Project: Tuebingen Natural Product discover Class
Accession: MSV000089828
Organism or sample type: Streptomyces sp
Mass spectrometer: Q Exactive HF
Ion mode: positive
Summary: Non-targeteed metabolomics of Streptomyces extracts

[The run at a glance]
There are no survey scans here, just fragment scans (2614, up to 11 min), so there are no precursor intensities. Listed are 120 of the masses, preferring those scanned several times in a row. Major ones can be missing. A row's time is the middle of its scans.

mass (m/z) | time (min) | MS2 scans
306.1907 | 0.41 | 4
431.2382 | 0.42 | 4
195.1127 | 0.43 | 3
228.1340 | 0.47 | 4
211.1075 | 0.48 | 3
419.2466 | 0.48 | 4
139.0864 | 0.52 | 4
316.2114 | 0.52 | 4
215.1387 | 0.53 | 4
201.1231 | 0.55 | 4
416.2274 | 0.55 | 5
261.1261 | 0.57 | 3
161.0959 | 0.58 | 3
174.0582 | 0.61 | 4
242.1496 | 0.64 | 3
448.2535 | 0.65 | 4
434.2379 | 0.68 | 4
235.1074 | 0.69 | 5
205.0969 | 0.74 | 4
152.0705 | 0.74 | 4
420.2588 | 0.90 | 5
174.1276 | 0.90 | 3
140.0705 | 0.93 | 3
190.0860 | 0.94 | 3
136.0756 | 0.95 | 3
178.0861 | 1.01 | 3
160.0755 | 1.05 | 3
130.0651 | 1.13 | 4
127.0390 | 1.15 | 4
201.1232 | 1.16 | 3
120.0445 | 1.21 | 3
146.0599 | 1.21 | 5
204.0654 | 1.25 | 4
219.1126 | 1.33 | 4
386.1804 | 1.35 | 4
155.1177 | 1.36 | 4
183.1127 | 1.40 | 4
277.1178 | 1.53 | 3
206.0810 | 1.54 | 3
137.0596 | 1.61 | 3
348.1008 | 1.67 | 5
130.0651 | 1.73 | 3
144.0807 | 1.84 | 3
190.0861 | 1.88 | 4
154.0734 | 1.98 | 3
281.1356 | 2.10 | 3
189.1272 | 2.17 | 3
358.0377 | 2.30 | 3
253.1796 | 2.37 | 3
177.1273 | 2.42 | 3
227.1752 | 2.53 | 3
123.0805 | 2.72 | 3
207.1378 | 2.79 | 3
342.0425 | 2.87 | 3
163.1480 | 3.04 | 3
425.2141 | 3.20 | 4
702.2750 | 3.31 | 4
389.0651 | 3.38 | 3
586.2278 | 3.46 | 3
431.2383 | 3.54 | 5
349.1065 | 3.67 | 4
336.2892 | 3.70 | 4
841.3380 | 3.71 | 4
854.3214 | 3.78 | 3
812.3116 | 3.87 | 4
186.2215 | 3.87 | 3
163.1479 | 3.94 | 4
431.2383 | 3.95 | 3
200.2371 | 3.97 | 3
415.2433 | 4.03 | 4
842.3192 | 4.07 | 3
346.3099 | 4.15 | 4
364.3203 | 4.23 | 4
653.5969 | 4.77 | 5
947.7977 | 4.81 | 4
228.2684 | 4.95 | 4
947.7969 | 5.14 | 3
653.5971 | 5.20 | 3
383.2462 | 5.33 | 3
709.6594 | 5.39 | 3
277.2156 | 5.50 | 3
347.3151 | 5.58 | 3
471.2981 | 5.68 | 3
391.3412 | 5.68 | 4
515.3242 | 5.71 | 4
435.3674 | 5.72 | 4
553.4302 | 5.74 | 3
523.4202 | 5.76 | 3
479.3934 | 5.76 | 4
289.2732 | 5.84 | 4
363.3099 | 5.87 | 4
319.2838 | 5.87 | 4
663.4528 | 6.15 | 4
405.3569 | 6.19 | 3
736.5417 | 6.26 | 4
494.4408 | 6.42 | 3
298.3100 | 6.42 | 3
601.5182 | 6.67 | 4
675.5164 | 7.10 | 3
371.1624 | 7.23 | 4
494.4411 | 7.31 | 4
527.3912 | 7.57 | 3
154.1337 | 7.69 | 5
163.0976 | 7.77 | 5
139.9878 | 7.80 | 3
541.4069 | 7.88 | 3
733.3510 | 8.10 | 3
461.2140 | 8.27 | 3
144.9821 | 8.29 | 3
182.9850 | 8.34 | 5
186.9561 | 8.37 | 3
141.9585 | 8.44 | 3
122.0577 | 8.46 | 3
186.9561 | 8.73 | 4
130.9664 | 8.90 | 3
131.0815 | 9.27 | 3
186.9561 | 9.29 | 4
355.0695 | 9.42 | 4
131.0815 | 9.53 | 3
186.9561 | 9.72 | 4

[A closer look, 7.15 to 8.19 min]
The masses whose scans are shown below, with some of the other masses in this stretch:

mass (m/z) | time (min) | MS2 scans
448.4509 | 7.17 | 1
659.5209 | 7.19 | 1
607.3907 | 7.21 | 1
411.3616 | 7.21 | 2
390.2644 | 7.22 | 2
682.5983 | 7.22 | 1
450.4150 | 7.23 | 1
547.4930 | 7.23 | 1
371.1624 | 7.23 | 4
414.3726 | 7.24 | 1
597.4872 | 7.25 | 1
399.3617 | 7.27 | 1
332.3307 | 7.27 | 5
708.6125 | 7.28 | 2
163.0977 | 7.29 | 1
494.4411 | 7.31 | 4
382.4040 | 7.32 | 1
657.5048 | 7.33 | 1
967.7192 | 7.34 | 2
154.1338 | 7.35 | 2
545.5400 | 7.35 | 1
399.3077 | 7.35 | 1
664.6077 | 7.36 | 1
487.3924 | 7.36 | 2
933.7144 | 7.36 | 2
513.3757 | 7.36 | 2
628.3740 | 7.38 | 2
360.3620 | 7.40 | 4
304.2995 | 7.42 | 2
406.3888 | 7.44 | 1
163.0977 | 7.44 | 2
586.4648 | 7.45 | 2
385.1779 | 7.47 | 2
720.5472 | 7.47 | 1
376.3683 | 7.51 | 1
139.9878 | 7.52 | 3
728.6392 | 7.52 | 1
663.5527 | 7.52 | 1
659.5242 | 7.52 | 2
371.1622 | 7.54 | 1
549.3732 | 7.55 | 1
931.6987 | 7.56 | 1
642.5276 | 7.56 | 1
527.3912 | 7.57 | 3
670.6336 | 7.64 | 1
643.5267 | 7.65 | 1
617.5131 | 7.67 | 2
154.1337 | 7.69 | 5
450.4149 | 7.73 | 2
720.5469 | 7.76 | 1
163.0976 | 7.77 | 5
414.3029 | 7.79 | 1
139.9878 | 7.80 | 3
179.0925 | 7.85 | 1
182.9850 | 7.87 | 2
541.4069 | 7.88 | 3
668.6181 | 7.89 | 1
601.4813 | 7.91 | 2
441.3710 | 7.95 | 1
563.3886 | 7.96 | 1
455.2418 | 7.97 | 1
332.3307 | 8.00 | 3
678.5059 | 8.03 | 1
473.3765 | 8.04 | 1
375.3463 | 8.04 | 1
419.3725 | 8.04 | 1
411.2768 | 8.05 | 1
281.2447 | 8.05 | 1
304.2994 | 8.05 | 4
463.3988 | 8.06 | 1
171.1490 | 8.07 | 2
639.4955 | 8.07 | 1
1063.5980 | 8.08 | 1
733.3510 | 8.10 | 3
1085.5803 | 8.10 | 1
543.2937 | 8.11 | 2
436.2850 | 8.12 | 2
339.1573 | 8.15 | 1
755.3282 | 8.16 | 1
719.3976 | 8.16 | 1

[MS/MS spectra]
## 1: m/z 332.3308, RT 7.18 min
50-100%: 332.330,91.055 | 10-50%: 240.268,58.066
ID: Benzyl-dimethyl-tetradecylammonium, CCCCCCCCCCCCCC[N+](C)(C)Cc1ccccc1 or a close isomer (C23H42N, [M]+). (p = 0.97). Likely class: Benzene and substituted derivatives.
Assigned peaks: 58.066: C3H8N+; 91.055: C7H7+; 240.268: C16H34N+ (C7H8 lost); 332.330: C23H42N+ (precursor)

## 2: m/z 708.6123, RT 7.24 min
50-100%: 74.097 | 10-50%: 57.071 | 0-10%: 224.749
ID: Low-mass fragments fit 74.097 C4H12N+. Tentative formulas, best first: C43H82NO6+, score 0.46.

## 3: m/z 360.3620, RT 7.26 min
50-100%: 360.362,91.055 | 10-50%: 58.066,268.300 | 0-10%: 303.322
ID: Cetalkonium, CCCCCCCCCCCCCCCC[N+](C)(C)Cc1ccccc1 or a close isomer (C25H46N, [M]+). (p = 0.97). Likely class: Benzene and substituted derivatives.
Assigned peaks: 58.066: C3H8N+; 91.055: C7H7+; 268.300: C18H38N+ (C7H8 lost); 360.362: C25H46N+ (precursor)

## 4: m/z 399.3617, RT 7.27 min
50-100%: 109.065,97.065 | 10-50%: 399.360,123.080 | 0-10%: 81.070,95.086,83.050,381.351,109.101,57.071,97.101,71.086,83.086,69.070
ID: Tentatively campest-4-en-3-one, CC(C)C(C)CCC(C)C1CCC2C3CCC4=CC(=O)CCC4(C)C3CCC12C (C28H46O, [M+H]+). (p = 0.70). Likely class: Steroids and steroid derivatives.
Candidates for C28H46O [M+H]+, with the chance of each: campest-4-en-3-one, CC(C)C(C)CCC(C)C1CCC2C3CCC4=CC(=O)CCC4(C)C3CCC12C 0.70; CCC(C)CCCC(C)C1CCC2C3CCC4=CC(=O)CCC4(C)C3CCC12C 0.03; not listed 0.27
Assigned peaks: 57.071: C4H9+; 71.086: C5H11+; 81.070: C6H9+; 83.050: C5H7O+; 83.086: C6H11+; 95.086: C7H11+; 97.065: C6H9O+; 97.101: C7H13+; 109.065: C7H9O+; 109.101: C8H13+; 123.080: C8H11O+; 381.351: C28H45+ (H2O lost); 399.360: C28H47O+ (precursor)

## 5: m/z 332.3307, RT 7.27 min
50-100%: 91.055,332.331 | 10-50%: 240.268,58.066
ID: Benzyl-dimethyl-tetradecylammonium, CCCCCCCCCCCCCC[N+](C)(C)Cc1ccccc1 or a close isomer (C23H42N, [M]+). (p = 0.97). Likely class: Benzene and substituted derivatives.
Assigned peaks: 58.066: C3H8N+; 91.055: C7H7+; 240.268: C16H34N+ (C7H8 lost); 332.331: C23H42N+ (precursor)

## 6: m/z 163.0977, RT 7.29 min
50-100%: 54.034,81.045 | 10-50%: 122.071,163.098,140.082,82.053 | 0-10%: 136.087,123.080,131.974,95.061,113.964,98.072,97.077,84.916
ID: The ion is C8H11N4+. (p = 1.00).
Assigned peaks: 54.034: C3H4N+; 81.045: C4H5N2+ (C4H6N2 lost); 95.061: C5H7N2+ (C3H4N2 lost); 122.071: C6H8N3+ (C2H3N lost); 136.087: C7H10N3+ (HCN lost); 163.098: C8H11N4+ (precursor)

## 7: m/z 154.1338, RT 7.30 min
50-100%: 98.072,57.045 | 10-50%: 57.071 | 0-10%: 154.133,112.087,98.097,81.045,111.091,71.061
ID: C8H16N3+; most likely C8H15N3 as [M+H]+. No structure assigned. (p = 0.95).
Assigned peaks: 57.045: C2H5N2+ (C6H11N lost); 57.071: C4H9+ (C4H7N3 lost); 81.045: C4H5N2+ (C4H11N lost); 98.072: C4H8N3+ (C4H8 lost); 98.097: C6H12N+ (C2H4N2 lost); 112.087: C5H10N3+ (C3H6 lost); 154.133: C8H16N3+ (precursor)

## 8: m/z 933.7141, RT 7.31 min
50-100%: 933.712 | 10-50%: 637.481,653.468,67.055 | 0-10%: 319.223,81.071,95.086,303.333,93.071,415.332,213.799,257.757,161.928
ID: Ion formula probably C57H98NaO8+.
Assigned peaks: 67.055: C5H7+; 81.071: C6H9+; 93.071: C7H9+; 95.086: C7H11+; 637.481: C39H66NaO5+; 933.712: C57H98NaO8+ (precursor)

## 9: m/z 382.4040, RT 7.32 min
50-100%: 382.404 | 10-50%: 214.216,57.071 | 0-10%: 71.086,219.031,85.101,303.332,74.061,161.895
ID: C25H52NO+; most likely C25H51NO as [M+H]+. No structure assigned. (p = 0.90).
Candidates for C25H51NO [M+H]+, with the chance of each: N,N-didodecylformamide, CCCCCCCCCCCCN(C=O)CCCCCCCCCCCC 0.21; not listed 0.79
Assigned peaks: 57.071: C4H9+; 71.086: C5H11+; 74.061: C3H8NO+; 85.101: C6H13+; 214.216: C13H28NO+; 382.404: C25H52NO+ (precursor)

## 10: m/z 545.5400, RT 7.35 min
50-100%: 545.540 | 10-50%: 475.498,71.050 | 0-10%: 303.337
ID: Ion formula probably C36H69N2O+. (p = 0.59).
Assigned peaks: 71.050: C4H7O+; 475.498: C32H63N2+ (C4H6O lost); 545.540: C36H69N2O+ (precursor)

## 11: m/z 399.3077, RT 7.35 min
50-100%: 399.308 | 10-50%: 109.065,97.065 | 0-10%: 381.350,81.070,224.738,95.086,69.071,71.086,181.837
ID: Low-mass fragments fit 109.065 C7H9O+, 97.065 C6H9O+, 95.086 C7H11+, 81.070 C6H9+, 71.086 C5H11+. Tentative formulas, best first: C21H44NaO5+, score 0.18.

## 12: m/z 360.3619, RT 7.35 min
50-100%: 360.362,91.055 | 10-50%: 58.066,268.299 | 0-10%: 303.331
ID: Cetalkonium, CCCCCCCCCCCCCCCC[N+](C)(C)Cc1ccccc1 or a close isomer (C25H46N, [M]+). (p = 0.97). Likely class: Benzene and substituted derivatives.
Assigned peaks: 58.066: C3H8N+; 91.055: C7H7+; 268.299: C18H38N+ (C7H8 lost); 360.362: C25H46N+ (precursor)

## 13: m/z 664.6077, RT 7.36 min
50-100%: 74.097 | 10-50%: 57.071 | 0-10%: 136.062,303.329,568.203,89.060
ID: Low-mass fragments fit 136.062 C5H6N5+, 74.097 C4H12N+.

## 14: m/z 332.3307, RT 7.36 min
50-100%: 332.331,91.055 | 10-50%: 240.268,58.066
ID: Benzyl-dimethyl-tetradecylammonium, CCCCCCCCCCCCCC[N+](C)(C)Cc1ccccc1 or a close isomer (C23H42N, [M]+). (p = 0.97). Likely class: Benzene and substituted derivatives.
Assigned peaks: 58.066: C3H8N+; 91.055: C7H7+; 240.268: C16H34N+ (C7H8 lost); 332.331: C23H42N+ (precursor)

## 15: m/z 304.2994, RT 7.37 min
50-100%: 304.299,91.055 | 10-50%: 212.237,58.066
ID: Benzododecinium, CCCCCCCCCCCC[N+](C)(C)Cc1ccccc1 or a close isomer (C21H38N, [M]+). (p = 0.97). Likely class: Benzene and substituted derivatives.
Assigned peaks: 58.066: C3H8N+; 91.055: C7H7+; 212.237: C14H30N+ (C7H8 lost); 304.299: C21H38N+ (precursor)

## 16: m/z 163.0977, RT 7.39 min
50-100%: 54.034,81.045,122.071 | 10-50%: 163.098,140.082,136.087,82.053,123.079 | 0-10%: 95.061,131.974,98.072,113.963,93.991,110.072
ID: The ion is C8H11N4+. (p = 1.00).
Assigned peaks: 54.034: C3H4N+; 81.045: C4H5N2+ (C4H6N2 lost); 95.061: C5H7N2+ (C3H4N2 lost); 98.072: C4H8N3+ (C4H3N lost); 122.071: C6H8N3+ (C2H3N lost); 123.079: C6H9N3+•; 136.087: C7H10N3+ (HCN lost); 163.098: C8H11N4+ (precursor)

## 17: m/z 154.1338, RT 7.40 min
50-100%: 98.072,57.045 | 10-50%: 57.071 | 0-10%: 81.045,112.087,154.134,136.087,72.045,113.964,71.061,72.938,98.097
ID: C8H16N3+; most likely C8H15N3 as [M+H]+. No structure assigned. (p = 0.95).
Assigned peaks: 57.045: C2H5N2+ (C6H11N lost); 57.071: C4H9+ (C4H7N3 lost); 81.045: C4H5N2+ (C4H11N lost); 98.072: C4H8N3+ (C4H8 lost); 112.087: C5H10N3+ (C3H6 lost); 154.134: C8H16N3+ (precursor)

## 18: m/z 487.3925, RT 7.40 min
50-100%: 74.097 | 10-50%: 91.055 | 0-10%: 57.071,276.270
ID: Low-mass fragments fit 91.055 C7H7+, 74.097 C4H12N+. Tentative formulas, best first: C27H55N2O3S+, score 0.31.

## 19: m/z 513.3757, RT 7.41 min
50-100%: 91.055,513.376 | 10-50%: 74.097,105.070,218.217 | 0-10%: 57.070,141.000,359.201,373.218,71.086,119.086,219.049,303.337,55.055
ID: Ion formula probably C33H53O2S+. (p = 0.61).
Candidates for C33H52O2S [M+H]+, with the chance of each: CCCCCCCCCCCc1ccc(S(=O)(=O)c2ccc(CCCCCCCCCC)cc2)cc1 (in silico) 0.19; not listed 0.81
Assigned peaks: 57.070: C4H9+; 71.086: C5H11+; 91.055: C7H7+; 105.070: C8H9+; 119.086: C9H11+; 141.000: C6H5O2S+; 513.376: C33H53O2S+ (precursor)

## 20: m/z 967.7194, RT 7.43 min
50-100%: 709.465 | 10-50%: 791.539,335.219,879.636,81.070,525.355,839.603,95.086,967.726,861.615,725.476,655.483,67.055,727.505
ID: Low-mass fragments fit 95.086 C7H11+, 81.070 C6H9+, 67.055 C5H7+.

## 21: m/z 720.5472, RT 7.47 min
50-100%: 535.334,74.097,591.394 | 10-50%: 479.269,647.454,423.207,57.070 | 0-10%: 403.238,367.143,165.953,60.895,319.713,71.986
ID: Low-mass fragments fit 74.097 C4H12N+, 57.070 C4H9+.

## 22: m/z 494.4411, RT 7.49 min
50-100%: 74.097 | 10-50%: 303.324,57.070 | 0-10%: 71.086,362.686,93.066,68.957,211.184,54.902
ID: Low-mass fragments fit 74.097 C4H12N+, 57.070 C4H9+.

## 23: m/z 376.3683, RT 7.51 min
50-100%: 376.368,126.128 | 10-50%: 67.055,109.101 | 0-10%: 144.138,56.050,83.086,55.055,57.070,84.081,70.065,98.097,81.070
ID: Ion formula probably C24H46N3+. (p = 0.58).
Candidates for C24H45N3 [M+H]+, with the chance of each: 2,4,6-triheptyl-1,3,5-triazine, CCCCCCCc1nc(CCCCCCC)nc(CCCCCCC)n1 0.48; not listed 0.52
Assigned peaks: 55.055: C4H7+; 56.050: C3H6N+; 57.070: C4H9+; 67.055: C5H7+; 83.086: C6H11+; 109.101: C8H13+; 126.128: C8H16N+; 376.368: C24H46N3+ (precursor)

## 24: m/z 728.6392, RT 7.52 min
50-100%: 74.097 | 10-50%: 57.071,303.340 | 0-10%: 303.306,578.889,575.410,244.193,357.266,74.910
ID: Tentative formulas, best first: C43H86NO7+, score 0.63. The first would be C43H85NO7 as [M+H]+. If C43H86NO7+: fragment formulas: 303.306 C22H39+, 74.097 C4H12N+, 57.071 C4H9+.

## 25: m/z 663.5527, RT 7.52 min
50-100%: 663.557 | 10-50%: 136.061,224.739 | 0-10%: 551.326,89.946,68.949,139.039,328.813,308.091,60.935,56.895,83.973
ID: Reads as inorganic or metal-containing ion. (p = 0.65)

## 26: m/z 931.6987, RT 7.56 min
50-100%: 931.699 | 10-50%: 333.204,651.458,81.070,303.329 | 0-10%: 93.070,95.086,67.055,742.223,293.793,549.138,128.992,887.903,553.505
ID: Low-mass fragments fit 95.086 C7H11+, 93.070 C7H9+, 81.070 C6H9+, 67.055 C5H7+.

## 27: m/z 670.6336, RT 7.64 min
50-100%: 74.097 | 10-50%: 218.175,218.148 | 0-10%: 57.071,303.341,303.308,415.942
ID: Ion formula probably C41H84NO5+. (p = 0.71).
Assigned peaks: 57.071: C4H9+; 218.175: C11H24NO3+

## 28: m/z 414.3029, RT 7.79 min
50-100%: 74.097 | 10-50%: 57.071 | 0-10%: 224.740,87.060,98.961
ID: Low-mass fragments fit 74.097 C4H12N+. Tentative formulas, best first: C23H44NO3S+, score 0.27.

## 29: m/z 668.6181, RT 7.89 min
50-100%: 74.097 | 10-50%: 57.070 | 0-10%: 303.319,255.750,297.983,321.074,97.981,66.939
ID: Ion formula probably C41H82NO5+. (p = 0.83).
Assigned peaks: 57.070: C4H9+; 74.097: C4H12N+

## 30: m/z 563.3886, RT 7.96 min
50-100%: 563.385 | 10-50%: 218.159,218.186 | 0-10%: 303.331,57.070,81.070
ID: Low-mass fragments fit 81.070 C6H9+, 57.070 C4H9+.

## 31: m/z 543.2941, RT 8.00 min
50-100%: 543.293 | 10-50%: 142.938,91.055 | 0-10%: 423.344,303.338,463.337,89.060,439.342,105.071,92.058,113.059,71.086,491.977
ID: Neutral losses: SO3 to 463.337. Low-mass fragments fit 91.055 C7H7+, 89.060 C4H9O2+, 71.086 C5H11+.

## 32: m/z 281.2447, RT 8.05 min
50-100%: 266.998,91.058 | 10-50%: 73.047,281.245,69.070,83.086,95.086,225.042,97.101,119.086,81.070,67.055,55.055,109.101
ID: Low-mass fragments fit 81.070 C6H9+, 69.070 C5H9+.

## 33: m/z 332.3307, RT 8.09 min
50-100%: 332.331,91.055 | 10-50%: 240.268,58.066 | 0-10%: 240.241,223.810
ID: Benzyl-dimethyl-tetradecylammonium, CCCCCCCCCCCCCC[N+](C)(C)Cc1ccccc1 or a close isomer (C23H42N, [M]+). (p = 0.96). Likely class: Benzene and substituted derivatives.
Assigned peaks: 58.066: C3H8N+; 91.055: C7H7+; 240.268: C16H34N+ (C7H8 lost); 332.331: C23H42N+ (precursor)

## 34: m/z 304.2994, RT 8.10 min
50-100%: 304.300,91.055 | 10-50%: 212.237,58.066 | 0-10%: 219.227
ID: Benzododecinium, CCCCCCCCCCCC[N+](C)(C)Cc1ccccc1 or a close isomer (C21H38N, [M]+). (p = 0.97). Likely class: Benzene and substituted derivatives.
Assigned peaks: 58.066: C3H8N+; 91.055: C7H7+; 212.237: C14H30N+ (C7H8 lost); 304.300: C21H38N+ (precursor)

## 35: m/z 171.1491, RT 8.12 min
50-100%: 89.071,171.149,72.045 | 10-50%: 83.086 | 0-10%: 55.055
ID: C9H19N2O+; most likely C9H18N2O as [M+H]+. No structure assigned. (p = 0.91).
Candidates for C9H18N2O [M+H]+, with the chance of each: 3-Cyclohexyl-1,1-dimethylurea, CN(C)C(=O)NC1CCCCC1 0.28; not listed 0.72
Assigned peaks: 55.055: C4H7+; 72.045: C3H6NO+ (C6H13N lost); 83.086: C6H11+ (C3H8N2O lost); 89.071: C3H9N2O+ (C6H10 lost); 171.149: C9H19N2O+ (precursor)

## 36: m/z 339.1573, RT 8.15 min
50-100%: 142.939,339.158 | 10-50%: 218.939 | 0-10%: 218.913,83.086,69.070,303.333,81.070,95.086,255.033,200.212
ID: Low-mass fragments fit 83.086 C6H11+, 69.070 C5H9+.

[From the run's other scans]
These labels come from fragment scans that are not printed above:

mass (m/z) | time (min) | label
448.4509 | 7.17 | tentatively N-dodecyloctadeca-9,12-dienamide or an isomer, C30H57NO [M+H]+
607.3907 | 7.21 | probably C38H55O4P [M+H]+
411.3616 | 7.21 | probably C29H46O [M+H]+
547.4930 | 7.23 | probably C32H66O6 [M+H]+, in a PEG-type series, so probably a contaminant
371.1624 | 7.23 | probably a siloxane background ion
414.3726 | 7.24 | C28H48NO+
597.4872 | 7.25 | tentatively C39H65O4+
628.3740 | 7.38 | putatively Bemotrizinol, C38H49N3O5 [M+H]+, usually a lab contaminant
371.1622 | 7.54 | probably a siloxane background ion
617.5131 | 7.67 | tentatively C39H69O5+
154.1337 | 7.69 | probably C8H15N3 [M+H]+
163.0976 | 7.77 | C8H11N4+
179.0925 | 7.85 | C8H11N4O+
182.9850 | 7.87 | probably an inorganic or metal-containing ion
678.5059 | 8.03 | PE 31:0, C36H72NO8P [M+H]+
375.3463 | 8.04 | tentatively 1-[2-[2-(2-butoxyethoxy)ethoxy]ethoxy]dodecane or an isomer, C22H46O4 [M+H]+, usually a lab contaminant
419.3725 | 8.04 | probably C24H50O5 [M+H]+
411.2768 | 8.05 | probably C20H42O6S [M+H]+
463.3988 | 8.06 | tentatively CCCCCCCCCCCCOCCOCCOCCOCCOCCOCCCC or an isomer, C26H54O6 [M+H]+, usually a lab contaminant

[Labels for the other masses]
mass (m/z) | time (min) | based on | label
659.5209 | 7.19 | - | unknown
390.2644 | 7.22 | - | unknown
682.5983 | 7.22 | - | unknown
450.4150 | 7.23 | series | likely an ethoxylated polymer, one of a series 44.026 Da apart in neutral mass
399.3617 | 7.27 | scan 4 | tentatively campest-4-en-3-one, C28H46O [M+H]+
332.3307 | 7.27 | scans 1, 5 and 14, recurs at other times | Benzyl-dimethyl-tetradecylammonium or an isomer, C23H42N [M]+, usually a lab contaminant (perhaps background, or a peak's tail)
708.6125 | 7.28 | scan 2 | unknown
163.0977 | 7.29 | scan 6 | C8H11N4+
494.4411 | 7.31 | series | likely an ethoxylated polymer, one of a series 44.026 Da apart in neutral mass
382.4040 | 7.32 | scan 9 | probably C25H51NO [M+H]+
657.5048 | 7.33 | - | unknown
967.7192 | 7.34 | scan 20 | unknown
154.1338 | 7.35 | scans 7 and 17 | probably C8H15N3 [M+H]+
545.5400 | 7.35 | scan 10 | tentatively C36H69N2O+
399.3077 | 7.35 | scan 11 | unknown
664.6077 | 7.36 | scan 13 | unknown
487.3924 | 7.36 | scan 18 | unknown
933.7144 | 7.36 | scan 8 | tentatively C57H98NaO8+
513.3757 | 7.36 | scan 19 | tentatively C33H53O2S+
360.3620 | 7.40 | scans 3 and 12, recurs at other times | Cetalkonium or an isomer, C25H46N [M]+, usually a lab contaminant (perhaps background, or a peak's tail)
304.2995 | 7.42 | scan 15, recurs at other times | Benzododecinium or an isomer, C21H38N [M]+, usually a lab contaminant (perhaps background, or a peak's tail)
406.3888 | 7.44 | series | likely an ethoxylated polymer, one of a series 44.026 Da apart in neutral mass
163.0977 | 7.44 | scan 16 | C8H11N4+
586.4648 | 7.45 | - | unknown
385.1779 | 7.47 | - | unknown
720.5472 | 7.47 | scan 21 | unknown
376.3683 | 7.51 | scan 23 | tentatively C24H46N3+
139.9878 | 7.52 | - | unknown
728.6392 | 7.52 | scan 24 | unknown
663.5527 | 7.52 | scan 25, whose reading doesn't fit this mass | unknown
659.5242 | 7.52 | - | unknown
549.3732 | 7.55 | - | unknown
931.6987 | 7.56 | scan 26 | unknown
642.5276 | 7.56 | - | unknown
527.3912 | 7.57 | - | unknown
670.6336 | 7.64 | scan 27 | tentatively C41H84NO5+
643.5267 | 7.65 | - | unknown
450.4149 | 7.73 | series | likely an ethoxylated polymer, one of a series 44.026 Da apart in neutral mass
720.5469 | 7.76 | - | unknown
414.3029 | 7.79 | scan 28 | unknown
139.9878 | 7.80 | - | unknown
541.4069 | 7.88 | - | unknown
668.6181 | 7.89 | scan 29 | tentatively C41H82NO5+
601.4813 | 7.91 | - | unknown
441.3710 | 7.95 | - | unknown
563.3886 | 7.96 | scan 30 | unknown
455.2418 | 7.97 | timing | probably [M+2Na-H]+ of the molecule that gives 411.2768 (C20H42O6S)
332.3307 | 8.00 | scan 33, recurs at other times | Benzyl-dimethyl-tetradecylammonium or an isomer, C23H42N [M]+, usually a lab contaminant (perhaps background, or a peak's tail)
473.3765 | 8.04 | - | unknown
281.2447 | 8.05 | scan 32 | unknown
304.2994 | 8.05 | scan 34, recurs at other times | Benzododecinium or an isomer, C21H38N [M]+, usually a lab contaminant (perhaps background, or a peak's tail)
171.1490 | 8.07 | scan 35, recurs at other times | probably C9H18N2O [M+H]+ (perhaps background, or a peak's tail)
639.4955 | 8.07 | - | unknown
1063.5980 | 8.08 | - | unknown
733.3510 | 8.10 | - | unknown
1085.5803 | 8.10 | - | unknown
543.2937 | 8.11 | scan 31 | unknown
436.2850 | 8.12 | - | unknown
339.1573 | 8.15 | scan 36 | unknown
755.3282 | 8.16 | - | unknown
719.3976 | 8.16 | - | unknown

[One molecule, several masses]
- At 8.05 min, 2 masses probably come from one molecule, C20H42O6S: 411.2768 [M+H]+ and 455.2418 [M+2Na-H]+.